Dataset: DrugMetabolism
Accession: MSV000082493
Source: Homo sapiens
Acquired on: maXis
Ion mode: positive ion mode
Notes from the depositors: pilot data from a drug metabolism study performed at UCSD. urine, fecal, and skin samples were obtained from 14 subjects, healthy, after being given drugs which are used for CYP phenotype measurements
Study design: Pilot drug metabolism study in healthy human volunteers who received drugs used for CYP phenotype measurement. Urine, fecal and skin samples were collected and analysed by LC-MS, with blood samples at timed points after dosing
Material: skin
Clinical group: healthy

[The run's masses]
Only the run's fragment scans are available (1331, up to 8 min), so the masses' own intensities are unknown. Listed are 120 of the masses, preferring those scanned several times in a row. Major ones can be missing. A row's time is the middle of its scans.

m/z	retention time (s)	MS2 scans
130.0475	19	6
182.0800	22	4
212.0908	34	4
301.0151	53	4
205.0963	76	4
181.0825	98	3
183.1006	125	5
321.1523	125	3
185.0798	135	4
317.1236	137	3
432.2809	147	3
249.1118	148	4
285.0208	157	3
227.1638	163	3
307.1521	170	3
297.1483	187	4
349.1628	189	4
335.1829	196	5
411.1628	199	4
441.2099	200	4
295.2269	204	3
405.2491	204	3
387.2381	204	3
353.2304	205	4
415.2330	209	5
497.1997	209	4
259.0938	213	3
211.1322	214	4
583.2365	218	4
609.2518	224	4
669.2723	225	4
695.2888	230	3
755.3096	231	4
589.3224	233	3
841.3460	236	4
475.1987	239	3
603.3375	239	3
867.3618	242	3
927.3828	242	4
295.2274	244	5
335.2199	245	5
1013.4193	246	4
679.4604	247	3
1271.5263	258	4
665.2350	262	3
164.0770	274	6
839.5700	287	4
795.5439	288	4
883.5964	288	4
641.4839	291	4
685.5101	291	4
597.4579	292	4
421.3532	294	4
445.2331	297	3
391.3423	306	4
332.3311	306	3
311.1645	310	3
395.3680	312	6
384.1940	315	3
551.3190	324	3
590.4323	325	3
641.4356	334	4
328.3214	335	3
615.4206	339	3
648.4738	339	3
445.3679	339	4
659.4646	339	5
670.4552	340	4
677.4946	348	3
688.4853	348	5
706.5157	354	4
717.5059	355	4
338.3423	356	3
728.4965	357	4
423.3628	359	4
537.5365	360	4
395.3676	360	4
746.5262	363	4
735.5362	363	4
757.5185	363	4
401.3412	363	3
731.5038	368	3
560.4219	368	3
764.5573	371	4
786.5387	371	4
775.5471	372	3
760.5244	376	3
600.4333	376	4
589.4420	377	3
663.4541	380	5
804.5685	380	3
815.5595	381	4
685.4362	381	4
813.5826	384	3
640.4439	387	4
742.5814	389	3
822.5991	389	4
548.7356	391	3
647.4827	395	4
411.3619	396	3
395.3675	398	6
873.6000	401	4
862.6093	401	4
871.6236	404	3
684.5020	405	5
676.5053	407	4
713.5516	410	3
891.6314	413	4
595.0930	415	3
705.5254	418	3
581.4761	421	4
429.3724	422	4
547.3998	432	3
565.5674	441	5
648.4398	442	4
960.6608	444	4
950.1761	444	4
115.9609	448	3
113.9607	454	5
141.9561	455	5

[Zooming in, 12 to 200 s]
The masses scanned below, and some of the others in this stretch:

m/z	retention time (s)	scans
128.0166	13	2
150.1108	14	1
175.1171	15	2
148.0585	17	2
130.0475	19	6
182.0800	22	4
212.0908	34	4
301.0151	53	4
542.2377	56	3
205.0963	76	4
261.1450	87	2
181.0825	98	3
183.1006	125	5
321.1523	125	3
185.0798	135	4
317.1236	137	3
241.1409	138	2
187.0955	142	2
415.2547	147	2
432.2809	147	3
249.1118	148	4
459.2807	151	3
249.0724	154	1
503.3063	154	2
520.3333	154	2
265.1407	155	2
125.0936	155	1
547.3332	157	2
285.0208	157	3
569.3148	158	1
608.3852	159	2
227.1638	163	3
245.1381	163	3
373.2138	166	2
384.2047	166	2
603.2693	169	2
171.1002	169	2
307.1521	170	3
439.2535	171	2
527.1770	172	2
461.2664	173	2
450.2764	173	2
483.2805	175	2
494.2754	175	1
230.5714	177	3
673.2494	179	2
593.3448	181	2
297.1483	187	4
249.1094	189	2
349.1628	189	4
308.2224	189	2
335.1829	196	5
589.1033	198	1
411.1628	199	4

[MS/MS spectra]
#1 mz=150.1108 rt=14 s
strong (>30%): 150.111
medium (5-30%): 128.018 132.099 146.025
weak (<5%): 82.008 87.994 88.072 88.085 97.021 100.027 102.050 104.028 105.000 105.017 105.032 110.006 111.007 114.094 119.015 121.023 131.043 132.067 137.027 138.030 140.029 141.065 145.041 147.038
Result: Losses from the precursor: H2O to 132.099. Fragments with one fitting formula: 88.085 C3H10N3+.

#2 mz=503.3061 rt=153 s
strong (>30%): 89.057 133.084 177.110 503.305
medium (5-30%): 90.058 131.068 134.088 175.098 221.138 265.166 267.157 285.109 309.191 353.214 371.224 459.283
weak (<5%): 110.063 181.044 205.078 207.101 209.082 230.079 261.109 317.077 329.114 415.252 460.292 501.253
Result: C22H46O12, seen as [M+H]+; assigned to undecaethylene glycol, OCCOCCOCCOCCOCCOCCOCCOCCOCCOCCOCCO. Estimated probability 0.92. Class: Organooxygen compounds.
Structure candidates for C22H46O12 [M+H]+, most likely first:
- undecaethylene glycol, OCCOCCOCCOCCOCCOCCOCCOCCOCCOCCOCCO: 92%
- other: 8%

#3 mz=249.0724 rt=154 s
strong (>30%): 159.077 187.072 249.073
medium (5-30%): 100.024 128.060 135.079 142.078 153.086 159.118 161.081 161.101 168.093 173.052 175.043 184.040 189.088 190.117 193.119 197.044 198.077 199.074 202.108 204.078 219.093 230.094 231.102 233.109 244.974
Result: The ion is C11H14NaO5+. Another ion of the same compound would help confirm this.

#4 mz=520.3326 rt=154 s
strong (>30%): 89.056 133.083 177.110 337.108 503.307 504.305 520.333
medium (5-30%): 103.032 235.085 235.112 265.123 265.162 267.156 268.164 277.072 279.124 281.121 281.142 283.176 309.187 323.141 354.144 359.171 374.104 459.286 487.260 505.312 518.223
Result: Appears at about the same time as scan 2, and the two masses fit one molecule, C22H46O12, as [M+H]+ there and [M+NH4]+ here. That would make the ion C22H50NO12+.

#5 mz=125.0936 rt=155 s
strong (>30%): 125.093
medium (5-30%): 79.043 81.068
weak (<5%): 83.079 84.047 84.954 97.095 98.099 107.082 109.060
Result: Losses from the precursor: H2O to 107.082. Tentative composition C6H14NaO+. A better scan would help confirm this. Estimated probability 0.86.
Structure candidates for C6H14O [M+Na]+, most likely first:
- Ethyl tert-butyl ether, CCOC(C)(C)C: 11%
- 2-Hexanol, CCCCC(C)O: 5%
- 2-Ethyl-1-butanol, CCC(CC)CO: 4%
- 3-Methyl-2-pentanol, CCC(C)C(C)O: 4%
- Pinacolyl alcohol, CC(O)C(C)(C)C: 4%
- other: 72%

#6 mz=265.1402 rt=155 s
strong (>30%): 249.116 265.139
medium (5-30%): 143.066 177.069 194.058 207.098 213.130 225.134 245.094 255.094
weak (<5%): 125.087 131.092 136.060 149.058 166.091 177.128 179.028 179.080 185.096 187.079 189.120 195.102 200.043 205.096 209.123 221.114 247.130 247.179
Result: Losses from the precursor: H2O to 247.130. Tentative composition C15H21O4+. A better scan would help confirm this.

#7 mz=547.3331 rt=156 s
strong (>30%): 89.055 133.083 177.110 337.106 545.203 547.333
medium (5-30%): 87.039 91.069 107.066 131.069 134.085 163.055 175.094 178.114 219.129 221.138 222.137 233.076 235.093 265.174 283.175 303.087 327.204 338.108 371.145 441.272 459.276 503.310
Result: Tentative composition C24H51O13+. A better scan would help confirm this. Much of the strong signal is not assigned to this ion.

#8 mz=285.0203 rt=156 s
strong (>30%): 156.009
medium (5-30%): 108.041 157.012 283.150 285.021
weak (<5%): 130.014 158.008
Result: Tentatively Sulfachloropyridazine, Nc1ccc(S(=O)(=O)Nc2ccc(Cl)nn2)cc1 (C10H9ClN4O2S, [M+H]+). Estimated probability 0.54. Class: Benzene and substituted derivatives. A better scan would help confirm this.
Structure candidates for C10H9ClN4O2S [M+H]+, most likely first:
- Sulfachloropyridazine, Nc1ccc(S(=O)(=O)Nc2ccc(Cl)nn2)cc1: 54%
- Sulfaclozine, Nc1ccc(S(=O)(=O)Nc2cncc(Cl)n2)cc1: 29%
- other: 17%

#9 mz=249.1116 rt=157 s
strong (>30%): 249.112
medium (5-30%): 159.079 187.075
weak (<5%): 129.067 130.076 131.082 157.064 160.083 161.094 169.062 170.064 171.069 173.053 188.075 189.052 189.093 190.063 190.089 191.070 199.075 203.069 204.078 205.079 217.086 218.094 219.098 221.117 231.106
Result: Losses from the precursor: CO to 221.117, CH4O to 217.086, C2H6O to 203.069. Tentative composition C14H17O4+. Estimated probability 0.87.

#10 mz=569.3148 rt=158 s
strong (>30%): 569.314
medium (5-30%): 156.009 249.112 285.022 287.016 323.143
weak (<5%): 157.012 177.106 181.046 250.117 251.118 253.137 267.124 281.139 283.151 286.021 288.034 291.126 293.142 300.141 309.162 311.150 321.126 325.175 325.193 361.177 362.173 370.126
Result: Tentative composition C24H50NaO13+. Another ion of the same compound would help confirm this.

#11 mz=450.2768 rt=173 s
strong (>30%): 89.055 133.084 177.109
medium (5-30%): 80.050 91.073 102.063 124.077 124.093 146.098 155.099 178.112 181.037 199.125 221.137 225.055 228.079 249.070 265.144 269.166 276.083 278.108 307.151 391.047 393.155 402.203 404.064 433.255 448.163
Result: Fragments with one fitting formula: 91.073 C4H11O2+, 80.050 C5H6N+.

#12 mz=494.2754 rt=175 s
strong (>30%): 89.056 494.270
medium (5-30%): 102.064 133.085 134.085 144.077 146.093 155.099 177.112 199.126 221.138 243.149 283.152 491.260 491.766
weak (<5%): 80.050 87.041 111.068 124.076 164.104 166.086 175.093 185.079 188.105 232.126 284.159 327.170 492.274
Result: Tentative composition C26H40NO8+. Another ion of the same compound would help confirm this. Estimated probability 0.83.

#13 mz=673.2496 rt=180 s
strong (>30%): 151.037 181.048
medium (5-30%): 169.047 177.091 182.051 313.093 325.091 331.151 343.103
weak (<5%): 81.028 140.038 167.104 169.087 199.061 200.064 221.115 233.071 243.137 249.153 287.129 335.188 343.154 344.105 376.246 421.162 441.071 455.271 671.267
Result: C34H41O14+; most likely C34H40O14 as [M+H]+. No structure assigned. Estimated probability 0.89.

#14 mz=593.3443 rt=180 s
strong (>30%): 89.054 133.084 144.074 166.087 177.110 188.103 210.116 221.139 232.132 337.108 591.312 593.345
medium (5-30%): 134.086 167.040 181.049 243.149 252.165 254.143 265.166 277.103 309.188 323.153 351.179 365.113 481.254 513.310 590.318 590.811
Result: Fragments with one fitting formula: 144.074 C5H10N3O2+.

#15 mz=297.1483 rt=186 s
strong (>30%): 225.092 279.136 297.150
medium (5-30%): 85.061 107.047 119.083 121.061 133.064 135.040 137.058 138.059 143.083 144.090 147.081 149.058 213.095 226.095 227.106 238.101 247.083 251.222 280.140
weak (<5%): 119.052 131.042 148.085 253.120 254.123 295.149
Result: Losses from the precursor: H2O to 279.136. Tentative composition C19H21O3+. Estimated probability 0.82.

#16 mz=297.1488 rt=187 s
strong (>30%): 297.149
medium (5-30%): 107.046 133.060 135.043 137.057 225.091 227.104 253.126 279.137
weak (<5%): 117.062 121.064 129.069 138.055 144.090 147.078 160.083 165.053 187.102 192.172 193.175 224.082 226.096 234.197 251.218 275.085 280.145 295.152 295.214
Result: Losses from the precursor: H2O to 279.137. Tentative composition C19H21O3+. Estimated probability 0.86.
Structure candidates for C19H20O3 [M+H]+, most likely first:
- Cryptotanshinone, CC1COC2=C1C(=O)C(=O)c1c2ccc2c1CCCC2(C)C: 7%
- CC1Oc2cc(O)ccc2C2=C1C1=CCCC(=O)C1(C)CC2: 5%
- other: 88%

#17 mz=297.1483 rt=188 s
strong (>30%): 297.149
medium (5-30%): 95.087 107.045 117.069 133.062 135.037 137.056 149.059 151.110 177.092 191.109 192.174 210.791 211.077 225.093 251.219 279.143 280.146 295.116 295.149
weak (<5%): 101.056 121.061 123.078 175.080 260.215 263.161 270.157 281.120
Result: Tentative composition C19H21O3+.

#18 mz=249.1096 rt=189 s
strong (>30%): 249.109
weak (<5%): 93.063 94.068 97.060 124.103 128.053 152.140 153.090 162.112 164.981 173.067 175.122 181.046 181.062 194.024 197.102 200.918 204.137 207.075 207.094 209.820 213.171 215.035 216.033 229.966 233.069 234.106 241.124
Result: Losses from the precursor: C5H8 to 181.046. Tentative composition C12H18NaO4+. Another ion of the same compound would help confirm this.

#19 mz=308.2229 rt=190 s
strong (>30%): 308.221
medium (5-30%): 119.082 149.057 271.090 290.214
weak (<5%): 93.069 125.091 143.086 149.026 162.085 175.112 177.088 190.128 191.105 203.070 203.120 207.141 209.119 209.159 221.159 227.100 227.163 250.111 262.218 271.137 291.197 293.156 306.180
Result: Losses from the precursor: NH3 to 291.197, H2O to 290.214, CH2O2 to 262.218. Tentative composition C18H30NO3+. A better scan would help confirm this.

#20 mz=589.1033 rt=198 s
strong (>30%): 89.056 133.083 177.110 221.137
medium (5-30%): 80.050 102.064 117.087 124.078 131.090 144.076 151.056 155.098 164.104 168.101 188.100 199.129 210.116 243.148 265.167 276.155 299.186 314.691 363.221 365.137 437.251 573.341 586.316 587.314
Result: Fragments with one fitting formula: 102.064 C3H8N3O+, 80.050 C5H6N+.

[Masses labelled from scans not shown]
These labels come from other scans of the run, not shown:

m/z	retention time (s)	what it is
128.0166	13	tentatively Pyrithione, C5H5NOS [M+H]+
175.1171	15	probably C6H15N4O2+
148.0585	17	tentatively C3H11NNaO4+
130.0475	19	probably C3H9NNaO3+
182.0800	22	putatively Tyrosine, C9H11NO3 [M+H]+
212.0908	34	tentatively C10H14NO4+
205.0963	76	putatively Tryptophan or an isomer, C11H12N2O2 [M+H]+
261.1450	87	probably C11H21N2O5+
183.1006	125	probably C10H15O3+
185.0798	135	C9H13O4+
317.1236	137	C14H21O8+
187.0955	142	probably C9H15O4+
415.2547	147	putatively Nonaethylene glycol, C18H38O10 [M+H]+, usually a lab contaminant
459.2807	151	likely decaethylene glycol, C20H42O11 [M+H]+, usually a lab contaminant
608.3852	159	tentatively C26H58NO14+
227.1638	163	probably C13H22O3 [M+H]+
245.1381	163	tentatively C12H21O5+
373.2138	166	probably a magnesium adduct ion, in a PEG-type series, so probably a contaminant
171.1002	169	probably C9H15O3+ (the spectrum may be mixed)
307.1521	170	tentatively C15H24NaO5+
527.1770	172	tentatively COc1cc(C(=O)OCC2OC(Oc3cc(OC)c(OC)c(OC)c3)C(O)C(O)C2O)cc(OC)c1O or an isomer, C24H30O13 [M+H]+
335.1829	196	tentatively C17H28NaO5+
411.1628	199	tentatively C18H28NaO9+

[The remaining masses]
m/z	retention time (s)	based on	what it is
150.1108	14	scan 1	unknown
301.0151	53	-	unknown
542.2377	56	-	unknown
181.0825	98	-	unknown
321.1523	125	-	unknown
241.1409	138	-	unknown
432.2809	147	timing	probably [M+NH4]+ of the molecule that gives 415.2547 (putatively Nonaethylene glycol), usually a lab contaminant
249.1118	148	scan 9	tentatively C14H17O4+
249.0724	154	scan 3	probably C11H14NaO5+
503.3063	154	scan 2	undecaethylene glycol, C22H46O12 [M+H]+, usually a lab contaminant
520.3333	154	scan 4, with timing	probably [M+NH4]+ of the molecule that gives 503.3063 (undecaethylene glycol), usually a lab contaminant
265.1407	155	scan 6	tentatively C15H21O4+
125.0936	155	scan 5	tentatively C6H14NaO+
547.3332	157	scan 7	tentatively C24H51O13+ (the spectrum may be mixed), in a PEG-type series, so probably a contaminant
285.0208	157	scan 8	tentatively Sulfachloropyridazine, C10H9ClN4O2S [M+H]+, often an added standard
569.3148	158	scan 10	tentatively C24H50NaO13+
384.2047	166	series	probably a PEG-type polymer or detergent, in a series 44.026 Da apart in neutral mass
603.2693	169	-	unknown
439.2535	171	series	probably a PEG-type polymer or detergent, in a series 44.026 Da apart in neutral mass
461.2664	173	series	probably a PEG-type polymer or detergent, in a series 44.026 Da apart in neutral mass
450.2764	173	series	probably a PEG-type polymer or detergent, in a series 44.026 Da apart in neutral mass
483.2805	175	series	probably a PEG-type polymer or detergent, in a series 44.026 Da apart in neutral mass
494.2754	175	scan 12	tentatively C26H40NO8+
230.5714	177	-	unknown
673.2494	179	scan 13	probably C34H40O14 [M+H]+
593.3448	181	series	probably a PEG-type polymer or detergent, in a series 44.026 Da apart in neutral mass
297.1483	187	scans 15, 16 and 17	tentatively C19H21O3+
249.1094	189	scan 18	tentatively C12H18NaO4+
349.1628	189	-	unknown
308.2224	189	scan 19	tentatively C18H30NO3+
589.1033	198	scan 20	unknown

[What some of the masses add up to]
- At 147 s, 2 masses probably come from one molecule, putatively Nonaethylene glycol (C18H38O10), usually a lab contaminant: 415.2547 [M+H]+ and 432.2809 [M+NH4]+.
- At 154 s, 2 masses probably come from one molecule, undecaethylene glycol (C22H46O12), usually a lab contaminant: 503.3063 [M+H]+ and 520.3333 [M+NH4]+.